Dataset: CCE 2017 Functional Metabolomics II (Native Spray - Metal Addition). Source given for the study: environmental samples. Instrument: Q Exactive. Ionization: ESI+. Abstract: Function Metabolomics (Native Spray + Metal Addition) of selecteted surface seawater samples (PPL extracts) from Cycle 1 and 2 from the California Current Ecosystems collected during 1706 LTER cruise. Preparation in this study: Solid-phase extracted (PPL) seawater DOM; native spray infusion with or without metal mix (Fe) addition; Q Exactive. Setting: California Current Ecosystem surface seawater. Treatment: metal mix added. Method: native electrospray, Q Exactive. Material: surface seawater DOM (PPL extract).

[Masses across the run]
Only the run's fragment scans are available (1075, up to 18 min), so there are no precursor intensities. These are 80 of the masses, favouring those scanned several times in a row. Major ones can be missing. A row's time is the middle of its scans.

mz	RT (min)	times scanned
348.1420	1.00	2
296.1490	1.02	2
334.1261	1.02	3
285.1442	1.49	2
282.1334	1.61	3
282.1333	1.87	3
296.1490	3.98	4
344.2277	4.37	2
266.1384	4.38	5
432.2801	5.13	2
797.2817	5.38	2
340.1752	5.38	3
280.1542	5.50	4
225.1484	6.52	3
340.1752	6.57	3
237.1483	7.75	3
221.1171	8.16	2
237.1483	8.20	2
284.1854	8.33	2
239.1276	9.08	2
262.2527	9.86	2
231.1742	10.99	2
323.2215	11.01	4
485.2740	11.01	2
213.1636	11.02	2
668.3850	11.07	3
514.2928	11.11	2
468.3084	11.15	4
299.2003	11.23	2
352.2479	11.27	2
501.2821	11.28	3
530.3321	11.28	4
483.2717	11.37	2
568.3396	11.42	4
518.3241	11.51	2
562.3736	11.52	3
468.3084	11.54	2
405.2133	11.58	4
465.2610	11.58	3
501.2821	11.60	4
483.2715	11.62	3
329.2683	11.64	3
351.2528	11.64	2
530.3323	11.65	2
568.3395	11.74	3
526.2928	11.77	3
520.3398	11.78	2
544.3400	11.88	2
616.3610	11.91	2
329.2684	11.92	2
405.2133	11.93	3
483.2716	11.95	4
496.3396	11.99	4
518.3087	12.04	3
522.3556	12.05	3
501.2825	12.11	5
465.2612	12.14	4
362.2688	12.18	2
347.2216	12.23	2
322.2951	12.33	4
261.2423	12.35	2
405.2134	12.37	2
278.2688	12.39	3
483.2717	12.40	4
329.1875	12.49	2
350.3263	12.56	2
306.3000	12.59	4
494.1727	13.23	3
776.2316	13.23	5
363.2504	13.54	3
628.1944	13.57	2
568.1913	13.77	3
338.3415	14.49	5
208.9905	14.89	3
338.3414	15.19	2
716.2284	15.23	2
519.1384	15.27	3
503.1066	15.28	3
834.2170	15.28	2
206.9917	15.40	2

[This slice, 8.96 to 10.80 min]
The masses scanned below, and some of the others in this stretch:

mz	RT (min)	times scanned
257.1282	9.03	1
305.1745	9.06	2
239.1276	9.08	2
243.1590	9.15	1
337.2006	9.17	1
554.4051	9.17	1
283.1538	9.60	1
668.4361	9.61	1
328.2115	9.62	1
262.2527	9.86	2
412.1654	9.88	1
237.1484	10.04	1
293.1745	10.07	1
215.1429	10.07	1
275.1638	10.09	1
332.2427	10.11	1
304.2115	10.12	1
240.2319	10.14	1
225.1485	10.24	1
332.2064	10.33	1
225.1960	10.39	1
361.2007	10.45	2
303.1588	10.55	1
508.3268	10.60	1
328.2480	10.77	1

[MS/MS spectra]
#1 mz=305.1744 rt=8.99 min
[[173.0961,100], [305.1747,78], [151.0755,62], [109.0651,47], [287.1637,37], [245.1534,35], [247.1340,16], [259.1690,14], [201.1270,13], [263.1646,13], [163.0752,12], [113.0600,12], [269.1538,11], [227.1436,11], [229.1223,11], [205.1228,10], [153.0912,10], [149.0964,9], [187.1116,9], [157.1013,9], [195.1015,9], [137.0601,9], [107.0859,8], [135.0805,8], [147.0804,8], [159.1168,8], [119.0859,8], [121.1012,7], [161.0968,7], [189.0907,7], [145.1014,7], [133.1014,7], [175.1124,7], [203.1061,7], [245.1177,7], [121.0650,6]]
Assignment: Composition C18H25O4+; not identified further. (p = 1.00).
Peak formulas, by exact mass: 107.0859 = C8H11+; 109.0651 = C7H9O+; 113.0600 = C6H9O2+; 119.0859 = C9H11+; 121.0650 = C8H9O+; 133.1014 = C10H13+; 135.0805 = C9H11O+; 137.0601 = C8H9O2+; 145.1014 = C11H13+; 147.0804 = C10H11O+; 149.0964 = C10H13O+; 151.0755 = C9H11O2+; 153.0912 = C9H13O2+; 157.1013 = C12H13+; 159.1168 = C12H15+; 161.0968 = C11H13O+; 163.0752 = C10H11O2+; 173.0961 = C12H13O+; 175.1124 = C12H15O+; 187.1116 = C13H15O+; 189.0907 = C12H13O2+; 195.1015 = C11H15O3+; 205.1228 = C13H17O2+; 227.1436 = C16H19O+ (C2H6O3 lost); 229.1223 = C15H17O2+ (C3H8O2 lost); 245.1177 = C15H17O3+ (C3H8O lost); 245.1534 = C16H21O2+ (C2H4O2 lost); 247.1340 = C15H19O3+ (C3H6O lost); 259.1690 = C17H23O2+ (CH2O2 lost); 263.1646 = C16H23O3+ (C2H2O lost); 269.1538 = C18H21O2+ (2 H2O lost); 305.1747 = C18H25O4+ precursor

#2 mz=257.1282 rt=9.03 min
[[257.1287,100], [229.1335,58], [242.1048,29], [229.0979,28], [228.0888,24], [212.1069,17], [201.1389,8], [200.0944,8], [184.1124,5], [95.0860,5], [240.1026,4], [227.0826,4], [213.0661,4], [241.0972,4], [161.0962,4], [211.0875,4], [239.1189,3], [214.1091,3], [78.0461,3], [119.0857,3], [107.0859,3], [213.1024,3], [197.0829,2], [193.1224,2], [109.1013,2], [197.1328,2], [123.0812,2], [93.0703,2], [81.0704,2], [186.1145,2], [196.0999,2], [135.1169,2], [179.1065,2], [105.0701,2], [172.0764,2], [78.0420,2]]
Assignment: Composition C15H17N2O2+; not identified further. (p = 1.00).
Peak formulas, by exact mass: 95.0860 = C7H11+; 107.0859 = C8H11+; 119.0857 = C9H11+; 161.0962 = C11H13O+ (C4H4N2O lost); 184.1124 = C13H14N+ (C2H3NO2 lost); 200.0944 = C12H12N2O+•; 201.1389 = C13H17N2+ (C2O2 lost); 211.0875 = C13H11N2O+ (C2H6O lost); 212.1069 = C14H14NO+ (CH3NO lost); 213.0661 = C12H9N2O2+ (C3H8 lost); 213.1024 = C13H13N2O+ (C2H4O lost); 227.0826 = C13H11N2O2+ (C2H6 lost); 229.0979 = C13H13N2O2+ (C2H4 lost); 229.1335 = C14H17N2O+ (CO lost); 239.1189 = C15H15N2O+ (H2O lost); 240.1026 = C15H14NO2+ (NH3 lost); 241.0972 = C14H13N2O2+ (CH4 lost); 242.1048 = C14H14N2O2+•; 257.1287 = C15H17N2O2+ precursor

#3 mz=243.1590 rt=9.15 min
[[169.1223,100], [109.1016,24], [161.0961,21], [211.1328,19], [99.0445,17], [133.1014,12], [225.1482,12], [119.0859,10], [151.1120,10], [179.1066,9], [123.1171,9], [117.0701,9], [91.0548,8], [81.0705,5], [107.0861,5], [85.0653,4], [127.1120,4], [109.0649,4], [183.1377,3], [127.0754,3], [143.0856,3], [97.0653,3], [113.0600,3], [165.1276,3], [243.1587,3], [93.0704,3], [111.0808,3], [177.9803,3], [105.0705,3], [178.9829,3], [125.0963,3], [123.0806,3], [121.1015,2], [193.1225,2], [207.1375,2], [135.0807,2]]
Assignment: Likely formula C13H22O4 ([M+H]+, ion C13H23O4+). (p = 0.86).
Peak formulas, by exact mass: 81.0705 = C6H9+; 85.0653 = C5H9O+; 91.0548 = C7H7+; 99.0445 = C5H7O2+; 107.0861 = C8H11+; 109.1016 = C8H13+; 117.0701 = C9H9+; 119.0859 = C9H11+; 123.1171 = C9H15+; 133.1014 = C10H13+; 151.1120 = C10H15O+ (C3H8O3 lost); 161.0961 = C11H13O+; 169.1223 = C10H17O2+ (C3H6O2 lost); 179.1066 = C11H15O2+; 211.1328 = C12H19O3+ (CH4O lost); 243.1587 = C13H23O4+ precursor

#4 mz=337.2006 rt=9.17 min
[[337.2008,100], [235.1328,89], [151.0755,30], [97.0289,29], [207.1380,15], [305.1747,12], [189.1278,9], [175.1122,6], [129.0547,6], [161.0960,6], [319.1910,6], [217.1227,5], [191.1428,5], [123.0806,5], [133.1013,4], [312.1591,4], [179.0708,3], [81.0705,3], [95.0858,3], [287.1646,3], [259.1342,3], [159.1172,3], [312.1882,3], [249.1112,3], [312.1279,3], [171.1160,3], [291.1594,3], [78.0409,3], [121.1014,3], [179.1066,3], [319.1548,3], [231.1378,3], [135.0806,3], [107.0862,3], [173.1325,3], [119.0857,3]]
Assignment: Composition C19H29O5+; not identified further. (p = 1.00).
Peak formulas, by exact mass: 97.0289 = C5H5O2+; 123.0806 = C8H11O+; 129.0547 = C6H9O3+; 133.1013 = C10H13+; 151.0755 = C9H11O2+; 161.0960 = C11H13O+; 175.1122 = C12H15O+; 189.1278 = C13H17O+; 191.1428 = C13H19O+; 207.1380 = C13H19O2+; 217.1227 = C14H17O2+; 235.1328 = C14H19O3+; 305.1747 = C18H25O4+ (CH4O lost); 319.1910 = C19H27O4+ (H2O lost); 337.2008 = C19H29O5+ precursor

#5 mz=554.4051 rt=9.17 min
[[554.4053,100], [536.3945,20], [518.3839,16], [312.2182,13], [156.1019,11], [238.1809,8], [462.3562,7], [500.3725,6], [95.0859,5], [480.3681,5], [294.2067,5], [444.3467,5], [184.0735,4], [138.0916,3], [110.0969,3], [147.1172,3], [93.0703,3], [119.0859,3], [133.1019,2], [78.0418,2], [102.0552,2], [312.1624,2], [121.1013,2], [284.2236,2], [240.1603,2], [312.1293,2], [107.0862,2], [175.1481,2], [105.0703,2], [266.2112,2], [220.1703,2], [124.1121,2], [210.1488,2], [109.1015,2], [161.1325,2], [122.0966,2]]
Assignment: Likely formula C31H55NO7 ([M+H]+, ion C31H56NO7+). (p = 0.87).
Peak formulas, by exact mass: 93.0703 = C7H9+; 95.0859 = C7H11+; 102.0552 = C4H8NO2+; 105.0703 = C8H9+; 107.0862 = C8H11+; 109.1015 = C8H13+; 110.0969 = C7H12N+; 119.0859 = C9H11+; 122.0966 = C8H12N+; 124.1121 = C8H14N+; 133.1019 = C10H13+; 138.0916 = C8H12NO+; 147.1172 = C11H15+; 156.1019 = C8H14NO2+; 161.1325 = C12H17+; 175.1481 = C13H19+; 210.1488 = C12H20NO2+; 220.1703 = C14H22NO+; 238.1809 = C14H24NO2+; 240.1603 = C13H22NO3+; 266.2112 = C16H28NO2+; 284.2236 = C16H30NO3+; 294.2067 = C17H28NO3+; 312.2182 = C17H30NO4+; 444.3467 = C28H46NO3+; 480.3681 = C28H50NO5+ (C3H6O2 lost); 518.3839 = C31H52NO5+ (2 H2O lost); 536.3945 = C31H54NO6+ (H2O lost); 554.4053 = C31H56NO7+ precursor

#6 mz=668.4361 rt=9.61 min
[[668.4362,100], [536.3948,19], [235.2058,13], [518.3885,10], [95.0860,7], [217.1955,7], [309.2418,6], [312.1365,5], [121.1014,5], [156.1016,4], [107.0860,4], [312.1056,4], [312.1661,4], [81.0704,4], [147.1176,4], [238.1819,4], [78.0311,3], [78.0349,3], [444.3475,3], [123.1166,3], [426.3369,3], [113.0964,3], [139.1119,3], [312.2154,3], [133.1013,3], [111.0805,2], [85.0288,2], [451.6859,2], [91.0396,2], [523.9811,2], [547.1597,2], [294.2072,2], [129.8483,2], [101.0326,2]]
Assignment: Ion formula probably C36H62NO10+. (p = 0.53).
Peak formulas, by exact mass: 78.0349 = C5H4N+; 81.0704 = C6H9+; 85.0288 = C4H5O2+; 91.0396 = C3H7O3+; 95.0860 = C7H11+; 107.0860 = C8H11+; 111.0805 = C7H11O+; 113.0964 = C7H13O+; 123.1166 = C9H15+; 133.1013 = C10H13+; 139.1119 = C9H15O+; 147.1176 = C11H15+; 156.1016 = C8H14NO2+; 217.1955 = C16H25+; 235.2058 = C16H27O+; 294.2072 = C17H28NO3+; 312.1365 = C19H20O4+•; 312.1661 = C12H26NO8+; 426.3369 = C28H44NO2+; 444.3475 = C28H46NO3+; 536.3948 = C31H54NO6+; 668.4362 = C36H62NO10+ precursor

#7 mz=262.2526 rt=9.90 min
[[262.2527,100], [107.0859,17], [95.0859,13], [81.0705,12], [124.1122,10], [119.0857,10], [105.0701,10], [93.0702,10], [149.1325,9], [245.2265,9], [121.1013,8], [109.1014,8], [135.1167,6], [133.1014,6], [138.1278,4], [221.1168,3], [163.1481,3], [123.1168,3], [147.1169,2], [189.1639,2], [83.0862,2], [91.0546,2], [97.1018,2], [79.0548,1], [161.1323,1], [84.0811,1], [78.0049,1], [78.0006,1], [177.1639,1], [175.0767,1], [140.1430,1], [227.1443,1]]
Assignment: Composition C18H32N+; not identified further. (p = 1.00).
Peak formulas, by exact mass: 79.0548 = C6H7+; 81.0705 = C6H9+; 83.0862 = C6H11+; 84.0811 = C5H10N+; 91.0546 = C7H7+; 93.0702 = C7H9+; 95.0859 = C7H11+; 97.1018 = C7H13+; 105.0701 = C8H9+; 107.0859 = C8H11+; 109.1014 = C8H13+; 119.0857 = C9H11+; 123.1168 = C9H15+; 124.1122 = C8H14N+; 133.1014 = C10H13+; 135.1167 = C10H15+; 138.1278 = C9H16N+; 140.1430 = C9H18N+; 147.1169 = C11H15+; 149.1325 = C11H17+; 161.1323 = C12H17+; 163.1481 = C12H19+ (C6H13N lost); 177.1639 = C13H21+ (C5H11N lost); 189.1639 = C14H21+ (C4H11N lost); 245.2265 = C18H29+ (NH3 lost); 262.2527 = C18H32N+ precursor

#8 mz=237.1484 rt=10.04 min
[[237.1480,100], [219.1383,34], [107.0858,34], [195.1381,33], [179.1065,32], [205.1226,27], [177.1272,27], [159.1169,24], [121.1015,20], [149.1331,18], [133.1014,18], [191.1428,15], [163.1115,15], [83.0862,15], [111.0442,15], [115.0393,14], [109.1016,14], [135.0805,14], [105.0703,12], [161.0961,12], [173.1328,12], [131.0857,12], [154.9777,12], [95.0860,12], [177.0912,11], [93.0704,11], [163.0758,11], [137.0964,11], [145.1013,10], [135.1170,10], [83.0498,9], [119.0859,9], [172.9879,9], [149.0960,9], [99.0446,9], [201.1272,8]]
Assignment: Likely formula C14H20O3 ([M+H]+, ion C14H21O3+). (p = 0.75).
Peak formulas, by exact mass: 83.0498 = C5H7O+; 83.0862 = C6H11+; 93.0704 = C7H9+; 95.0860 = C7H11+; 99.0446 = C5H7O2+; 105.0703 = C8H9+; 107.0858 = C8H11+; 109.1016 = C8H13+; 111.0442 = C6H7O2+; 115.0393 = C5H7O3+; 119.0859 = C9H11+; 131.0857 = C10H11+; 133.1014 = C10H13+; 135.0805 = C9H11O+; 135.1170 = C10H15+; 137.0964 = C9H13O+; 145.1013 = C11H13+ (C3H8O3 lost); 149.0960 = C10H13O+ (C4H8O2 lost); 149.1331 = C11H17+ (C3H4O3 lost); 159.1169 = C12H15+ (C2H6O3 lost); 161.0961 = C11H13O+ (C3H8O2 lost); 163.0758 = C10H11O2+ (C4H10O lost); 163.1115 = C11H15O+ (C3H6O2 lost); 173.1328 = C13H17+ (CH2O2 + H2O lost); 177.0912 = C11H13O2+ (C3H8O lost); 177.1272 = C12H17O+ (C2H4O2 lost); 179.1065 = C11H15O2+ (C3H6O lost); 191.1428 = C13H19O+ (CH2O2 lost); 195.1381 = C12H19O2+ (C2H2O lost); 201.1272 = C14H17O+ (2 H2O lost); 205.1226 = C13H17O2+ (CH4O lost); 219.1383 = C14H19O2+ (H2O lost); 237.1480 = C14H21O3+ precursor

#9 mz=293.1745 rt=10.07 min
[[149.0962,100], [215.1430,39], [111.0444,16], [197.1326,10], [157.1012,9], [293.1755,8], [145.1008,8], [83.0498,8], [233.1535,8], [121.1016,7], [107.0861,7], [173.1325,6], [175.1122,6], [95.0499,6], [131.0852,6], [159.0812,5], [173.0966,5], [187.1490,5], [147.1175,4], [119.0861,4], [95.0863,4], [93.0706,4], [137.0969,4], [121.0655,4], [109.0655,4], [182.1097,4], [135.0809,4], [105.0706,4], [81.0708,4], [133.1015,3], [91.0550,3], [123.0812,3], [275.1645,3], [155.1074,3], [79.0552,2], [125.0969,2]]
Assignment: Composition C17H25O4+; not identified further. (p = 0.99).
Peak formulas, by exact mass: 83.0498 = C5H7O+; 93.0706 = C7H9+; 95.0499 = C6H7O+; 95.0863 = C7H11+; 107.0861 = C8H11+; 109.0655 = C7H9O+; 111.0444 = C6H7O2+; 119.0861 = C9H11+; 121.0655 = C8H9O+; 131.0852 = C10H11+; 137.0969 = C9H13O+; 145.1008 = C11H13+; 147.1175 = C11H15+; 149.0962 = C10H13O+; 157.1012 = C12H13+; 159.0812 = C11H11O+; 173.0966 = C12H13O+; 173.1325 = C13H17+; 175.1122 = C12H15O+; 187.1490 = C14H19+; 197.1326 = C15H17+; 215.1430 = C15H19O+ (C2H6O3 lost); 233.1535 = C15H21O2+ (C2H4O2 lost); 293.1755 = C17H25O4+ precursor

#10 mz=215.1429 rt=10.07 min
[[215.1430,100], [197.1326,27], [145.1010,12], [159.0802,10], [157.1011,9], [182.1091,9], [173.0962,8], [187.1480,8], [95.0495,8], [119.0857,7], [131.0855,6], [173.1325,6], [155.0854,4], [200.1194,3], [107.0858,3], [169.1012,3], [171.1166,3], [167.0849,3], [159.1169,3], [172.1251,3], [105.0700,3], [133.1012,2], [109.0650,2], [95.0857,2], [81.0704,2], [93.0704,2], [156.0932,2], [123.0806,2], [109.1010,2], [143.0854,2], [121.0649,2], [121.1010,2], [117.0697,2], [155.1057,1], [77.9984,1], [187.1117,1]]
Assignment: Composition C15H19O+; not identified further. (p = 1.00). Likely class: Prenol lipids.
Peak formulas, by exact mass: 81.0704 = C6H9+; 93.0704 = C7H9+; 95.0495 = C6H7O+; 95.0857 = C7H11+; 105.0700 = C8H9+; 107.0858 = C8H11+; 109.0650 = C7H9O+; 109.1010 = C8H13+; 117.0697 = C9H9+ (C6H10O lost); 119.0857 = C9H11+ (C6H8O lost); 121.0649 = C8H9O+ (C7H10 lost); 123.0806 = C8H11O+ (C7H8 lost); 131.0855 = C10H11+ (C5H8O lost); 133.1012 = C10H13+ (C5H6O lost); 143.0854 = C11H11+ (C4H8O lost); 145.1010 = C11H13+ (C4H6O lost); 155.0854 = C12H11+ (C3H8O lost); 157.1011 = C12H13+ (C3H6O lost); 159.0802 = C11H11O+ (C4H8 lost); 159.1169 = C12H15+ (C3H4O lost); 169.1012 = C13H13+ (C2H6O lost); 171.1166 = C13H15+ (C2H4O lost); 173.0962 = C12H13O+ (C3H6 lost); 173.1325 = C13H17+ (C2H2O lost); 182.1091 = C14H14+•; 187.1117 = C13H15O+ (C2H4 lost); 187.1480 = C14H19+ (CO lost); 197.1326 = C15H17+ (H2O lost); 200.1194 = C14H16O+•; 215.1430 = C15H19O+ precursor

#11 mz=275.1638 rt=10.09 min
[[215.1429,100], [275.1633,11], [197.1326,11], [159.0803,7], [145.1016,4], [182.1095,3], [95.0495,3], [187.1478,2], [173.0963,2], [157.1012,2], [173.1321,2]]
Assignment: Composition C17H23O3+; not identified further. (p = 1.00).
Peak formulas, by exact mass: 145.1016 = C11H13+; 159.0803 = C11H11O+; 197.1326 = C15H17+ (C2H6O3 lost); 215.1429 = C15H19O+ (C2H4O2 lost); 275.1633 = C17H23O3+ precursor

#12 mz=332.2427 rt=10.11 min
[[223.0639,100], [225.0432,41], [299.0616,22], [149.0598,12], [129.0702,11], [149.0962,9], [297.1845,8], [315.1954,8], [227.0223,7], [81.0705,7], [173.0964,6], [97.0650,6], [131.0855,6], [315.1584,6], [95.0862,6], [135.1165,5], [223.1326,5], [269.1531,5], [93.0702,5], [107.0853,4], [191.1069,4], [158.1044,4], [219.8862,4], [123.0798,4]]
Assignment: Reads as siloxane background ion. (p = 0.95)

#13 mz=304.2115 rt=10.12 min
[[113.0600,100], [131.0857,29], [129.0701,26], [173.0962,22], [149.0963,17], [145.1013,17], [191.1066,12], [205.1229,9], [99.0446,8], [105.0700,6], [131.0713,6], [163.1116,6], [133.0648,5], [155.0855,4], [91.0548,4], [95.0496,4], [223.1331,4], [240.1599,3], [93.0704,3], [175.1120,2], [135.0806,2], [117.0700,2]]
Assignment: Precursor ion composition C15H30NO5+; no structure assigned.
Peak formulas, by exact mass: 91.0548 = C7H7+; 99.0446 = C5H7O2+; 105.0700 = C8H9+; 113.0600 = C6H9O2+; 129.0701 = C10H9+; 131.0713 = C6H11O3+; 131.0857 = C10H11+; 133.0648 = C9H9O+; 145.1013 = C11H13+; 149.0963 = C10H13O+; 155.0855 = C12H11+; 163.1116 = C11H15O+; 173.0962 = C12H13O+; 191.1066 = C12H15O2+; 205.1229 = C13H17O2+

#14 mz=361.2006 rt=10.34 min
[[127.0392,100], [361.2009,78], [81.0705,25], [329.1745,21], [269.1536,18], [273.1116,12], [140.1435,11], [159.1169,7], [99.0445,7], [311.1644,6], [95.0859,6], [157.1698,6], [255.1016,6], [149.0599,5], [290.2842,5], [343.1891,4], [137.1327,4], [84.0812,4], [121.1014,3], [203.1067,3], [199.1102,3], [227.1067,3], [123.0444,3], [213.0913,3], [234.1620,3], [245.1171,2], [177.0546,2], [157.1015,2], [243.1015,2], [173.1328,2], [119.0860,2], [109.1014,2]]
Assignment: Composition C21H29O5+; not identified further. (p = 0.99).
Peak formulas, by exact mass: 81.0705 = C6H9+; 95.0859 = C7H11+; 99.0445 = C5H7O2+; 127.0392 = C6H7O3+; 149.0599 = C9H9O2+; 159.1169 = C12H15+; 269.1536 = C18H21O2+ (C3H8O3 lost); 311.1644 = C20H23O3+; 329.1745 = C20H25O4+ (CH4O lost); 361.2009 = C21H29O5+ precursor

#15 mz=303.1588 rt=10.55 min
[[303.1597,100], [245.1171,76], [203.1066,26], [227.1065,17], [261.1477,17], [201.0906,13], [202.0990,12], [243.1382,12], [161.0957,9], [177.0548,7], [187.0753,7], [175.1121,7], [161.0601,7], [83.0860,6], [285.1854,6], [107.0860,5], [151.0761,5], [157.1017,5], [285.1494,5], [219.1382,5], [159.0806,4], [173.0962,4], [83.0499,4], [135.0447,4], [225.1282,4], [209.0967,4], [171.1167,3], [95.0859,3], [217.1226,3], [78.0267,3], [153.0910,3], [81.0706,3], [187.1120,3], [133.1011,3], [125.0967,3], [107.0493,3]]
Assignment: Composition C18H23O4+; not identified further. (p = 1.00).
Peak formulas, by exact mass: 81.0706 = C6H9+; 83.0499 = C5H7O+; 83.0860 = C6H11+; 95.0859 = C7H11+; 107.0860 = C8H11+; 135.0447 = C8H7O2+; 151.0761 = C9H11O2+; 153.0910 = C9H13O2+; 157.1017 = C12H13+; 159.0806 = C11H11O+; 161.0601 = C10H9O2+; 161.0957 = C11H13O+; 171.1167 = C13H15+; 173.0962 = C12H13O+; 175.1121 = C12H15O+; 177.0548 = C10H9O3+; 187.0753 = C12H11O2+; 201.0906 = C13H13O2+; 202.0990 = C13H14O2+•; 203.1066 = C13H15O2+; 209.0967 = C15H13O+; 217.1226 = C14H17O2+ (C4H6O2 lost); 219.1382 = C14H19O2+ (C4H4O2 lost); 225.1282 = C16H17O+ (C2H6O3 lost); 227.1065 = C15H15O2+ (C3H8O2 lost); 243.1382 = C16H19O2+ (C2H4O2 lost); 245.1171 = C15H17O3+ (C3H6O lost); 285.1494 = C18H21O3+ (H2O lost); 303.1597 = C18H23O4+ precursor

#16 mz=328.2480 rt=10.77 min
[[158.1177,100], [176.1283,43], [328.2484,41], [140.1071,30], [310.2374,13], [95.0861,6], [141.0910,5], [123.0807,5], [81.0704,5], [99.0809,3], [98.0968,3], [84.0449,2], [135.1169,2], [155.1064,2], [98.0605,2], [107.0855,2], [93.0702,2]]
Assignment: C18H33NO4, [M+H]+: CC(C)CC1NC(=O)CCCCCCCC(C)OC(=O)CC1O or an isomer (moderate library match).
Peak formulas, by exact mass: 107.0855 = C8H11+; 123.0807 = C8H11O+; 135.1169 = C10H15+; 140.1071 = C8H14NO+; 158.1177 = C8H16NO2+; 176.1283 = C8H18NO3+; 310.2374 = C18H32NO3+ (H2O lost); 328.2484 = C18H34NO4+ precursor

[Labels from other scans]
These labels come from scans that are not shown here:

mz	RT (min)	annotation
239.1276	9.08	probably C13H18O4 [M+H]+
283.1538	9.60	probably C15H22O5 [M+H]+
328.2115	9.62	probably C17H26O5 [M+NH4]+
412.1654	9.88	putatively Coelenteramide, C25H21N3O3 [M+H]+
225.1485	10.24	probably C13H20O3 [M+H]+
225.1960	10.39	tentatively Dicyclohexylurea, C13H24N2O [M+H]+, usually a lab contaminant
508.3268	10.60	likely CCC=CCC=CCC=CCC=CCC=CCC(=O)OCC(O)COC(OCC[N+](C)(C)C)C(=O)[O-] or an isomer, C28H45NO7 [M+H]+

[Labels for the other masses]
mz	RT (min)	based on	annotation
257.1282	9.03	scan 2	C15H17N2O2+
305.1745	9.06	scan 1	C18H25O4+
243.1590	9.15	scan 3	probably C13H22O4 [M+H]+
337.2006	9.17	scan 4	C19H29O5+
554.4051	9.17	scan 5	probably C31H55NO7 [M+H]+
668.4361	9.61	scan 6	tentatively C36H62NO10+
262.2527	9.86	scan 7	C18H32N+
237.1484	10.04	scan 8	probably C14H20O3 [M+H]+
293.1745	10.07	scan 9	C17H25O4+
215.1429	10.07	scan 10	C15H19O+
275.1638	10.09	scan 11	C17H23O3+
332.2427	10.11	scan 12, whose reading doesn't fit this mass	unassigned
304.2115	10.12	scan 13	C15H30NO5+
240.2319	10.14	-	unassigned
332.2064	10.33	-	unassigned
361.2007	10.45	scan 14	C21H29O5+
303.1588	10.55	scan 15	C18H23O4+
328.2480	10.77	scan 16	tentatively CC(C)CC1NC(=O)CCCCCCCC(C)OC(=O)CC1O or an isomer, C18H33NO4 [M+H]+